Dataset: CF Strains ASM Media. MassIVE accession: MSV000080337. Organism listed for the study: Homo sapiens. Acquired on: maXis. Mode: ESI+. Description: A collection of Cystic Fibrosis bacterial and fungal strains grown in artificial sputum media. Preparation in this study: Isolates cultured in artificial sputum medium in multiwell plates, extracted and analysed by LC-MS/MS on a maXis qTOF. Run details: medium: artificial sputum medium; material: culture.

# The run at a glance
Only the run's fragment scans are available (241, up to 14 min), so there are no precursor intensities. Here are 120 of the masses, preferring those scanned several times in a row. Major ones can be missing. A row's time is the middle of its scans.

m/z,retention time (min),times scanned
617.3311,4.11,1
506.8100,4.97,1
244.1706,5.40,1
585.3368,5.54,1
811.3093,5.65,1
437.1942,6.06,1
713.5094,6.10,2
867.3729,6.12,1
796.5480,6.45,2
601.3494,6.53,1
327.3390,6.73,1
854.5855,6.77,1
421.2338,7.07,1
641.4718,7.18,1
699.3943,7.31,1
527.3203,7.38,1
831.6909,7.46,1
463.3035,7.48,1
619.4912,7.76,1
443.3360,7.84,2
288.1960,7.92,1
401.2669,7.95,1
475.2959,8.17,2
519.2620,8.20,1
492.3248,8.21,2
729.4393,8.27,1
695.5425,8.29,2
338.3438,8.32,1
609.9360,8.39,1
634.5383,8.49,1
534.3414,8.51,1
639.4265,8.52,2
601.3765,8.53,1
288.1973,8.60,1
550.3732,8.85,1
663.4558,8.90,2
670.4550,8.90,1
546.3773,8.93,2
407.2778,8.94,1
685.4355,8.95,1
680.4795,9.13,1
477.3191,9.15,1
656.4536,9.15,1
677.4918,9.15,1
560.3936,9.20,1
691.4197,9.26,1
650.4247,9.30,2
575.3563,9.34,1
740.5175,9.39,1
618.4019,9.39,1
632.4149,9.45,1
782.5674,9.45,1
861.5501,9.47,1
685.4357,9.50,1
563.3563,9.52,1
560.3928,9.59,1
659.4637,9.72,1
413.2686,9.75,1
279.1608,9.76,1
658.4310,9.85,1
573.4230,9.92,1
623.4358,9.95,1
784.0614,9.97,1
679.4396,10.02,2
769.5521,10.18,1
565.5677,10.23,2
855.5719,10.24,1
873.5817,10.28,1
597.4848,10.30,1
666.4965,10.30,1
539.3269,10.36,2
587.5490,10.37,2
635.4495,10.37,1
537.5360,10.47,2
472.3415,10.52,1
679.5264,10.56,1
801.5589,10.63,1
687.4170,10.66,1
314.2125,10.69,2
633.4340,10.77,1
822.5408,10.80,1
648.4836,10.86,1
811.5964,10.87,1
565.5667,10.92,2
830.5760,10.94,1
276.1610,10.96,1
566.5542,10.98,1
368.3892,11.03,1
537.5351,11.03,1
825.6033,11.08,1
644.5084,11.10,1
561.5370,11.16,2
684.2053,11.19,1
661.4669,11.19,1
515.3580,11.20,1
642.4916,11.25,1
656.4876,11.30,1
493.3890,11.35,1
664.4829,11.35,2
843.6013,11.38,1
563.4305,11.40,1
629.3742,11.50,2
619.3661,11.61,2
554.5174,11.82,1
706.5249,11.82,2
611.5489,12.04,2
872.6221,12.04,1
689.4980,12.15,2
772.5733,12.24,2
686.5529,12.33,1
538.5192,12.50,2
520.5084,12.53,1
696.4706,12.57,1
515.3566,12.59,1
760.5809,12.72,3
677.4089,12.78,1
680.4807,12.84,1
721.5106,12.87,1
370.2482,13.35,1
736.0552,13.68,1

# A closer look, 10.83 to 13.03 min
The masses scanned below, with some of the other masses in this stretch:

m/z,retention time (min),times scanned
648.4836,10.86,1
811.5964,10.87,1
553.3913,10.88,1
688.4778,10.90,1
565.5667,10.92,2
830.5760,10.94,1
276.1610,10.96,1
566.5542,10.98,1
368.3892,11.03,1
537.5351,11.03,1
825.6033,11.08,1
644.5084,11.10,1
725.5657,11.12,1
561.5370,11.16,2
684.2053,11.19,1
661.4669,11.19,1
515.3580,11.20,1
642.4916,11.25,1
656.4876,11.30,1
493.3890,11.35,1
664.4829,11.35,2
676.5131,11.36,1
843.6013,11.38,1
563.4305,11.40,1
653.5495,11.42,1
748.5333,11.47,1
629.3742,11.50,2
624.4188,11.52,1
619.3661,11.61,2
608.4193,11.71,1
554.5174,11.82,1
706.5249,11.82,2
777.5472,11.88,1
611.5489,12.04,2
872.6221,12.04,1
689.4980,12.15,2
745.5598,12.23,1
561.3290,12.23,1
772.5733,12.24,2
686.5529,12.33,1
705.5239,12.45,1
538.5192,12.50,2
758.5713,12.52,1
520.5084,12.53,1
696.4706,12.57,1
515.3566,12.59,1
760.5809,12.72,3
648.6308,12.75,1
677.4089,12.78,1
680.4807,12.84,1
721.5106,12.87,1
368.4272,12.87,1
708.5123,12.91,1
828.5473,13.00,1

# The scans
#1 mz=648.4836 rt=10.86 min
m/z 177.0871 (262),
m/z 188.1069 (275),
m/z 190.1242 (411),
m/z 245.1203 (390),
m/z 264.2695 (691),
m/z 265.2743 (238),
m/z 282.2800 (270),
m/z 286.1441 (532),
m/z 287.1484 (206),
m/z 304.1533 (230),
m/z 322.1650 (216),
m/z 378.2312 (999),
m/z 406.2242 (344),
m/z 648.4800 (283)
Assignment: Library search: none. Candidate ion formulas, none certain: C35H70NO7S+, score 0.12.

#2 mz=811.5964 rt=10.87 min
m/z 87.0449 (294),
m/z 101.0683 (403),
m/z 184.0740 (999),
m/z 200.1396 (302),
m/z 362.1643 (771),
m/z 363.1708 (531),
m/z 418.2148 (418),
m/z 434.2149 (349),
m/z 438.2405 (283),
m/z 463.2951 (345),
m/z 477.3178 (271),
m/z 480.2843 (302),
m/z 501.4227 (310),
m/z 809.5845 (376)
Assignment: Best ion formula, uncertain: C45H84N2O8P+.
Fragment ions: 87.0449 C4H7O2+ | 184.0740 C5H15NO4P+

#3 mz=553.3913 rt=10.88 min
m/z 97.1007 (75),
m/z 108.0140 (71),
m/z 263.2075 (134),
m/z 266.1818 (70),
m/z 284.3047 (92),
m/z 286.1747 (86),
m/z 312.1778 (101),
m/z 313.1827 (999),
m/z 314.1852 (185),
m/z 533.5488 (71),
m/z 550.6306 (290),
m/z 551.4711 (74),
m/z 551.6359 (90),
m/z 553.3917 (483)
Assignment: Best ion formula, uncertain: C33H54NaO5+. This scan alone may not settle the call.

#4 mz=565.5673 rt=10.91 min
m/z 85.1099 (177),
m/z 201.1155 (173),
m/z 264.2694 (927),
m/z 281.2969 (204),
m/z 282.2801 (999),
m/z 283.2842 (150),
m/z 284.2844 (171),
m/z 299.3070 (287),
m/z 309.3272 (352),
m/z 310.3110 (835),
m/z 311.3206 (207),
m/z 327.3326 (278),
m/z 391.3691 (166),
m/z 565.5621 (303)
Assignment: Best ion formula, uncertain: C36H73N2O2+. This scan alone may not settle the call. Estimated probability 0.79.
Candidates for C36H72N2O2 [M+H]+, with the chance of each: N-[2-(hexadecanoylamino)ethyl]octadecanamide, CCCCCCCCCCCCCCCCCC(=O)NCCNC(=O)CCCCCCCCCCCCCCC: 0.13 | N-[4-(hexadecanoylamino)butyl]hexadecanamide, CCCCCCCCCCCCCCCC(=O)NCCCCNC(=O)CCCCCCCCCCCCCCC: 0.13 | other: 0.74
Fragment ions: 264.2694 C18H34N+ | 281.2969 C18H37N2+ | 282.2801 C18H36NO+ | 299.3070 C18H39N2O+ | 309.3272 C20H41N2+ | 310.3110 C20H40NO+ | 565.5621 precursor

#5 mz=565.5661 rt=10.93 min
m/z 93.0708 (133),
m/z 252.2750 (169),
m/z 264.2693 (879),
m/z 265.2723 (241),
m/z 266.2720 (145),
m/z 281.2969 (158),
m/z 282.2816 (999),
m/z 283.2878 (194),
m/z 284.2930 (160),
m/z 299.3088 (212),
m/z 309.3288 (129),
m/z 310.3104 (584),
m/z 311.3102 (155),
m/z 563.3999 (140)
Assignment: Likely formula C36H72N2O2 ([M+H]+, ion C36H73N2O2+). This scan alone may not settle the call. Estimated probability 0.74.
Candidates for C36H72N2O2 [M+H]+, with the chance of each: N-[2-(hexadecanoylamino)ethyl]octadecanamide, CCCCCCCCCCCCCCCCCC(=O)NCCNC(=O)CCCCCCCCCCCCCCC: 0.15 | N-[4-(hexadecanoylamino)butyl]hexadecanamide, CCCCCCCCCCCCCCCC(=O)NCCCCNC(=O)CCCCCCCCCCCCCCC: 0.08 | other: 0.77
Fragment ions: 93.0708 C7H9+ | 264.2693 C18H34N+ | 281.2969 C18H37N2+ | 282.2816 C18H36NO+ | 284.2930 C18H38NO+ | 309.3288 C20H41N2+ | 310.3104 C20H40NO+

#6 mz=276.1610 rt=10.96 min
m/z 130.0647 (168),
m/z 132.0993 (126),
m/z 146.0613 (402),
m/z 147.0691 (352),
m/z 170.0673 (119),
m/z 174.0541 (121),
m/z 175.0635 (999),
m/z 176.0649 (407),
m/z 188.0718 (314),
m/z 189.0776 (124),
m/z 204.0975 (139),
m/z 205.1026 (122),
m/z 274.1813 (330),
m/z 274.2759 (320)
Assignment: Likely formula C16H21NO3 ([M+H]+, ion C16H22NO3+). Estimated probability 0.70.
Fragment ions: 130.0647 C9H8N+ loss of C7H14O3 | 146.0613 C9H8NO+ loss of C7H14O2 | 174.0541 C10H8NO2+ loss of C6H14O | 188.0718 C11H10NO2+ loss of C5H12O | 205.1026 C16H13+

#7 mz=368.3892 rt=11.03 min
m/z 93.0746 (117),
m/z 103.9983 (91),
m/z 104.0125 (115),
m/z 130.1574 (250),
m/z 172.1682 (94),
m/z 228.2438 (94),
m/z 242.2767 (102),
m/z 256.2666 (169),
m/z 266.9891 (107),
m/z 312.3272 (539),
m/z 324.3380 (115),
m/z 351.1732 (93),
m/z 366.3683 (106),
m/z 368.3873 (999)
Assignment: Best ion formula, uncertain: C24H50NO+.

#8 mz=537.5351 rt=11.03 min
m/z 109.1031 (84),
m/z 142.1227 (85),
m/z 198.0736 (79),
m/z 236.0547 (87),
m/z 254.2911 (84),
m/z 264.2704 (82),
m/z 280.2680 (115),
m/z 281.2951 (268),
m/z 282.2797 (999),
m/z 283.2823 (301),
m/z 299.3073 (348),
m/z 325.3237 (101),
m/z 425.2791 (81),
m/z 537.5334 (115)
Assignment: Best ion formula, uncertain: C34H69N2O2+. Estimated probability 0.57.
Candidates for C34H68N2O2 [M+H]+, with the chance of each: N-[2-(hexadecanoylamino)ethyl]hexadecanamide, CCCCCCCCCCCCCCCC(=O)NCCNC(=O)CCCCCCCCCCCCCCC: 0.29 | 2-hexyl-N-[2-(2-hexyldecanoylamino)ethyl]decanamide, CCCCCCCCC(CCCCCC)C(=O)NCCNC(=O)C(CCCCCC)CCCCCCCC: 0.04 | other: 0.67
Fragment ions: 142.1227 C8H16NO+ | 264.2704 C18H34N+ | 281.2951 C18H37N2+ | 282.2797 C18H36NO+ | 299.3073 C18H39N2O+ | 325.3237 C20H41N2O+ | 537.5334 precursor

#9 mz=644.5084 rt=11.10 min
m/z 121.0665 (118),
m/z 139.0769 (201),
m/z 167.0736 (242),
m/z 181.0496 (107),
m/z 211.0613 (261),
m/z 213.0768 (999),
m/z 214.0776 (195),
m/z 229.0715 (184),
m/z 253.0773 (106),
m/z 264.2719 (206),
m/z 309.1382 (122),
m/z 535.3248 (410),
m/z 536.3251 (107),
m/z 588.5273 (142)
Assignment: Likely the lipid HexCer 30:1;O2 (C36H69NO8, [M+H]+). This scan alone may not settle the call. Estimated probability 0.70.
Fragment ions: 181.0496 C9H9O4+ | 211.0613 C10H11O5+ | 213.0768 C10H13O5+ | 229.0715 C10H13O6+

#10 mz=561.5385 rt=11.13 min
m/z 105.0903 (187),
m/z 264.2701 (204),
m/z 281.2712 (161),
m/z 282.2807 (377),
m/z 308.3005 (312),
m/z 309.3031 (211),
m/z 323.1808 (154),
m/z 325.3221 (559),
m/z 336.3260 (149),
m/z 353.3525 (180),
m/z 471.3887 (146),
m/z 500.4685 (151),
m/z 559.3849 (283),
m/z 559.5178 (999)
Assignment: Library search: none. Candidate ion formulas, none certain: C36H69N2O2+, score 0.10. Low-mass fragments fit 105.0903 C5H13O2+.

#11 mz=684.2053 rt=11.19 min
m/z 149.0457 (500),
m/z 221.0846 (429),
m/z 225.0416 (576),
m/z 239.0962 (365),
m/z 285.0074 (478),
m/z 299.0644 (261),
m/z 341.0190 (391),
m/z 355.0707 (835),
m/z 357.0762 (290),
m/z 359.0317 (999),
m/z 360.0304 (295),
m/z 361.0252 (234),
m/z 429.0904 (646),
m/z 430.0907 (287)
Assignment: Reads as siloxane background ion. Estimated probability 0.95.

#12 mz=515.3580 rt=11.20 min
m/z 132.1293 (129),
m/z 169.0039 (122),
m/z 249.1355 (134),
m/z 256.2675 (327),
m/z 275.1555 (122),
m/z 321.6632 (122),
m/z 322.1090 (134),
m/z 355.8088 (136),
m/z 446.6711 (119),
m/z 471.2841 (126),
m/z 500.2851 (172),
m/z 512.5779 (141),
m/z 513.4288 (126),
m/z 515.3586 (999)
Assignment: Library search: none. No confident formula.

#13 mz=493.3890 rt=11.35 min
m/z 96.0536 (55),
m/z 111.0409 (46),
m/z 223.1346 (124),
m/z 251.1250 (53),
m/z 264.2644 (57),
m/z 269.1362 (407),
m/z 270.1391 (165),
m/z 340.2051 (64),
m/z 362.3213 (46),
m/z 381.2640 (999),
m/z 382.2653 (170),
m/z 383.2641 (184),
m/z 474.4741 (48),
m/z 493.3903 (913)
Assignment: Likely formula C28H54O5 ([M+Na]+, ion C28H54NaO5+). Estimated probability 0.78.
Candidates for C28H54O5 [M+Na]+, with the chance of each: 2-ethylhexyl 6-[6-(2-ethylhexoxy)-6-oxohexoxy]hexanoate, CCCCC(CC)COC(=O)CCCCCOCCCCCC(=O)OCC(CC)CCCC: 0.21 | CCCCC(CC)COC(=O)CC(OCC(CC)CCCC)C(=O)OCC(CC)CCCC (in silico): 0.03 | other: 0.76
Fragment ions: 111.0409 C4H8NaO2+ | 223.1346 C13H19O3+ | 251.1250 C12H20NaO4+ | 381.2640 C20H38NaO5+ loss of C8H16 | 493.3903 precursor

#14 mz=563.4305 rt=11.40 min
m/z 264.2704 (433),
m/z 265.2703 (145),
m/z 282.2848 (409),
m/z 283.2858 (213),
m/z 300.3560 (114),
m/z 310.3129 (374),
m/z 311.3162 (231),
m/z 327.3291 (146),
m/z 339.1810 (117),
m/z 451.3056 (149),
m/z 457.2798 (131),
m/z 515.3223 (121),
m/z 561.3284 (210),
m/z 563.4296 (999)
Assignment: Best ion formula, uncertain: C29H59N2O8+. This scan alone may not settle the call.

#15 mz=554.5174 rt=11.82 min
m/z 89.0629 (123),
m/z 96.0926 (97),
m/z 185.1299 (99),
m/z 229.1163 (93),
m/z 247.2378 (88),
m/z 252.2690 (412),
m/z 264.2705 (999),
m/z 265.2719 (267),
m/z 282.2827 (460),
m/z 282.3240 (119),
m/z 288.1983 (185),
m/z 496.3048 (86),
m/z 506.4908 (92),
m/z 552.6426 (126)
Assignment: Likely the lipid Cer 34:1;O3 (C34H67NO4, [M+H]+). Estimated probability 0.74.
Fragment ions: 252.2690 C17H34N+ | 264.2705 C18H34N+ | 506.4908 C33H64NO2+ loss of CH4O2

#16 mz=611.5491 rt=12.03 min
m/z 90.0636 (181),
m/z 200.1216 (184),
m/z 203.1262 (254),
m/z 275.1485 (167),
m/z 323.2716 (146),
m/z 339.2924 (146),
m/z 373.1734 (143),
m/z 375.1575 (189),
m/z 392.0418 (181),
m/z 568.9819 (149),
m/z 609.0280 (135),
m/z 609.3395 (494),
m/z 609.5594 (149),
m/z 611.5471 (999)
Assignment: Best ion formula, uncertain: C38H72N2NaO2+. This ion alone may not settle the call.

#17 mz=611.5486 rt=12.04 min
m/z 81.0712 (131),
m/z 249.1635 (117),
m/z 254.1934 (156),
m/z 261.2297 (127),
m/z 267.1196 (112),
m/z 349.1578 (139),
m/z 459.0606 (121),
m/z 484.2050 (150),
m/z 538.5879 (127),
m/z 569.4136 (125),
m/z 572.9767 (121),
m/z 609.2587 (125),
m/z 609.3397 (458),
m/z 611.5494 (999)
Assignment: Best ion formula, uncertain: C38H72N2NaO2+. This ion alone may not settle the call.

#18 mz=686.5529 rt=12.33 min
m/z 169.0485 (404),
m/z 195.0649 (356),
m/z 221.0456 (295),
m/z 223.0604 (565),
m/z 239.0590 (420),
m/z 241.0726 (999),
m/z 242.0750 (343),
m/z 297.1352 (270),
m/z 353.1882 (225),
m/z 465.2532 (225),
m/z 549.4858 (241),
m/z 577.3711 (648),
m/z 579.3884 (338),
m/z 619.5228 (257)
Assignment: Best ion formula, uncertain: C39H76NO8+. This scan alone may not settle the call.

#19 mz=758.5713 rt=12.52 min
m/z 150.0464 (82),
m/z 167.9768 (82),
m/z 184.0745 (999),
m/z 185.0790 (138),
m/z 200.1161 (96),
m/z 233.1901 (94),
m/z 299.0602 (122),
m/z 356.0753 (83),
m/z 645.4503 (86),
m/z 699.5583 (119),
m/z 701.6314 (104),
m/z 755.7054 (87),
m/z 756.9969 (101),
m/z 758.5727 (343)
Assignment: Likely formula C42H80NO8P ([M+H]+, ion C42H81NO8P+). Estimated probability 0.87.
Fragment ions: 233.1901 C16H25O+ | 645.4503 C35H66O8P+ loss of C7H15N | 758.5727 precursor

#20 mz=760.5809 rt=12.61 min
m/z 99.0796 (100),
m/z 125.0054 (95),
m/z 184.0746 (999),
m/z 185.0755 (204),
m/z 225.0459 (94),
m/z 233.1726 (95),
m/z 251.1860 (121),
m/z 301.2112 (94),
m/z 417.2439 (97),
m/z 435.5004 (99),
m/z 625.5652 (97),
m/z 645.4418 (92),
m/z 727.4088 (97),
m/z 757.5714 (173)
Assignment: A weak lead: PC 34:1, C42H82NO8P, [M+H]+. Estimated probability 0.67.
Fragment ions: 99.0796 C6H11O+ | 251.1860 C12H27O5+ | 625.5652 C39H78O3P+ loss of C3H5NO5

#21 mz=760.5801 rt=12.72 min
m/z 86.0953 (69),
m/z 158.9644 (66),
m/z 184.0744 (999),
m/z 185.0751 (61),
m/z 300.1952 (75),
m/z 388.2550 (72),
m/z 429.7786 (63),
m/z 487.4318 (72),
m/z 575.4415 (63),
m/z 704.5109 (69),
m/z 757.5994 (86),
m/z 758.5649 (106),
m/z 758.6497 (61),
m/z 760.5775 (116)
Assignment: Likely the lipid PC 34:1 (C42H82NO8P, [M+H]+). Estimated probability 0.74.
Fragment ions: 86.0953 C5H12N+ | 575.4415 C32H64O6P+ loss of C10H19NO2 | 760.5775 precursor

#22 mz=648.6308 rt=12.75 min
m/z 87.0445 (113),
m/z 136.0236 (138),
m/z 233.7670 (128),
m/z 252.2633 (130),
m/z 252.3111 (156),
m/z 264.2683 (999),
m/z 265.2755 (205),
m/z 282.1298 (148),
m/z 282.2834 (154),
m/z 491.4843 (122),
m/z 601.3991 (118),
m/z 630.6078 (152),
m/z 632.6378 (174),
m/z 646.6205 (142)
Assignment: Likely the lipid Cer 42:2;O2 (C42H81NO3, [M+H]+).

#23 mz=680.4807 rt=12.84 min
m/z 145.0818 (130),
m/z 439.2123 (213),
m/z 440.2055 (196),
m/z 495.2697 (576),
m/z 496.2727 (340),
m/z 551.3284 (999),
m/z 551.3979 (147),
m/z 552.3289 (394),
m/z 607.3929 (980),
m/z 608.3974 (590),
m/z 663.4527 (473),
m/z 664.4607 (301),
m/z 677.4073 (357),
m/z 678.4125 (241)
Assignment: [M+NH4]+ of C42H63O4P, probably Tris(2,4-di-tert-butylphenyl)phosphate, CC(C)(C)c1ccc(OP(=O)(Oc2ccc(C(C)(C)C)cc2C(C)(C)C)Oc2ccc(C(C)(C)C)cc2C(C)(C)C)c(C(C)(C)C)c1. Estimated probability 0.75.
Candidates for C42H63O4P [M+NH4]+, with the chance of each: Tris(2,4-di-tert-butylphenyl)phosphate, CC(C)(C)c1ccc(OP(=O)(Oc2ccc(C(C)(C)C)cc2C(C)(C)C)Oc2ccc(C(C)(C)C)cc2C(C)(C)C)c(C(C)(C)C)c1: 0.75 | other: 0.25
Fragment ions: 495.2697 C30H40O4P+ loss of C12H27N | 551.3284 C34H48O4P+ loss of C8H19N | 607.3929 C38H56O4P+ loss of C4H11N | 663.4527 C42H64O4P+ loss of NH3

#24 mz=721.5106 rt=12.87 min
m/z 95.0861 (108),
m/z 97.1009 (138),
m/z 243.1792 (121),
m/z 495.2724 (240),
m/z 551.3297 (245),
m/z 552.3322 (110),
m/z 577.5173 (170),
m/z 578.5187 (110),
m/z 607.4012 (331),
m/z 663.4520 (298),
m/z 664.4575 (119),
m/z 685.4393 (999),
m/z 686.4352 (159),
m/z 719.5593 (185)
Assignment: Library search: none. No confident formula. Low-mass fragments fit 97.1009 C7H13+, 95.0861 C7H11+.

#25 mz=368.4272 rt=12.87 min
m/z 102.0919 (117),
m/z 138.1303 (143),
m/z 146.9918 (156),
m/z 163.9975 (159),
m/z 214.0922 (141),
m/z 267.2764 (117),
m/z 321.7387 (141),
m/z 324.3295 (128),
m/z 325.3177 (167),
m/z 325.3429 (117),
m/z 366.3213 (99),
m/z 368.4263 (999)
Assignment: Best ion formula, uncertain: C25H54N+. This scan alone may not settle the call. Some main peaks are unassigned, so the spectrum may be mixed.

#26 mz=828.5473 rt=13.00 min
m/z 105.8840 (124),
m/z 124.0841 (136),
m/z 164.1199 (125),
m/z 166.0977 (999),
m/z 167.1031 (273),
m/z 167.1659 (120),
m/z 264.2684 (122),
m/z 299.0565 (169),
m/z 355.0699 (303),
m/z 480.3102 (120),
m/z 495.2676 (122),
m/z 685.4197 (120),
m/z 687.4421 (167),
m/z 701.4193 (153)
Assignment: A weak lead: PC 40:8;O, C48H80NO9P, [M+H-H2O]+. This scan alone may not settle the call. Estimated probability 0.54.
Fragment ions: 264.2684 C18H34N+ | 495.2676 C30H40O4P+ | 685.4197 C40H62O7P+ loss of C8H17NO | 687.4421 C40H64O7P+ loss of C8H15NO | 701.4193 C40H62O8P+ loss of C8H17N

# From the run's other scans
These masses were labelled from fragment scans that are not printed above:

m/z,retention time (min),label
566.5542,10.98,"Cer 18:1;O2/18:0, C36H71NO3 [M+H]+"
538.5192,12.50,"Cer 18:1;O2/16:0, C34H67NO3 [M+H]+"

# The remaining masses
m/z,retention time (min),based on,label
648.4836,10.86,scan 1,unknown
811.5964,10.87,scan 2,tentatively C45H84N2O8P+
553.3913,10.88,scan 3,tentatively C33H54NaO5+
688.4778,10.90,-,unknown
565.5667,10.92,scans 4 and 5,probably C36H72N2O2 [M+H]+
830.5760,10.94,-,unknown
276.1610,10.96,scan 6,probably C16H21NO3 [M+H]+
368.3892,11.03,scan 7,tentatively C24H50NO+
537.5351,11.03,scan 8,tentatively C34H69N2O2+
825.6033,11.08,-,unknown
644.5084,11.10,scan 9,"likely HexCer 30:1;O2, C36H69NO8 [M+H]+"
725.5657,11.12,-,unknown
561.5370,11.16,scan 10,unknown
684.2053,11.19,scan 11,probably a siloxane background ion
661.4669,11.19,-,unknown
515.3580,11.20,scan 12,unknown
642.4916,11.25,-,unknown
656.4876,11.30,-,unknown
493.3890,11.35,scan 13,probably C28H54O5 [M+Na]+
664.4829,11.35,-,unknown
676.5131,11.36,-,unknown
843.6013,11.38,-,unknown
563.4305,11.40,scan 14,tentatively C29H59N2O8+
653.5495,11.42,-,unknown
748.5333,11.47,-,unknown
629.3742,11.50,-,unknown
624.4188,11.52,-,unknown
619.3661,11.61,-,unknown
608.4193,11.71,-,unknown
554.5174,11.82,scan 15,"likely Cer 34:1;O3, C34H67NO4 [M+H]+"
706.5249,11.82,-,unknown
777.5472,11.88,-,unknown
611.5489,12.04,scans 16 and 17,tentatively C38H72N2NaO2+
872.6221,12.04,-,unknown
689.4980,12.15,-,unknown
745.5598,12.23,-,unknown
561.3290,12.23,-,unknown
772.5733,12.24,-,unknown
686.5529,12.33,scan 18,tentatively C39H76NO8+
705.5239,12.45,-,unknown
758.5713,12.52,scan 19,probably C42H80NO8P [M+H]+
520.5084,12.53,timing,probably [M+H-H2O]+ of the molecule that gives 538.5192 (Cer 18:1;O2/16:0)
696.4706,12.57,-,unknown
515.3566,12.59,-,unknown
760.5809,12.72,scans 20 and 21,"likely PC 34:1, C42H82NO8P [M+H]+"
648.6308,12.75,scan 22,"likely Cer 42:2;O2, C42H81NO3 [M+H]+"
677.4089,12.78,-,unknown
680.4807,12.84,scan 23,"likely Tris(2,4-di-tert-butylphenyl)phosphate, C42H63O4P [M+NH4]+, usually a lab contaminant"
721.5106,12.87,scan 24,unknown
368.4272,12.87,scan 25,tentatively C25H54N+ (the spectrum may be mixed)
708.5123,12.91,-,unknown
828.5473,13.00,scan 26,"tentatively PC 40:8;O, C48H80NO9P [M+H-H2O]+"

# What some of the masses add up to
- At 12.50 min, 2 masses probably come from one molecule, Cer 18:1;O2/16:0 (C34H67NO3): 538.5192 [M+H]+ and 520.5084 [M+H-H2O]+.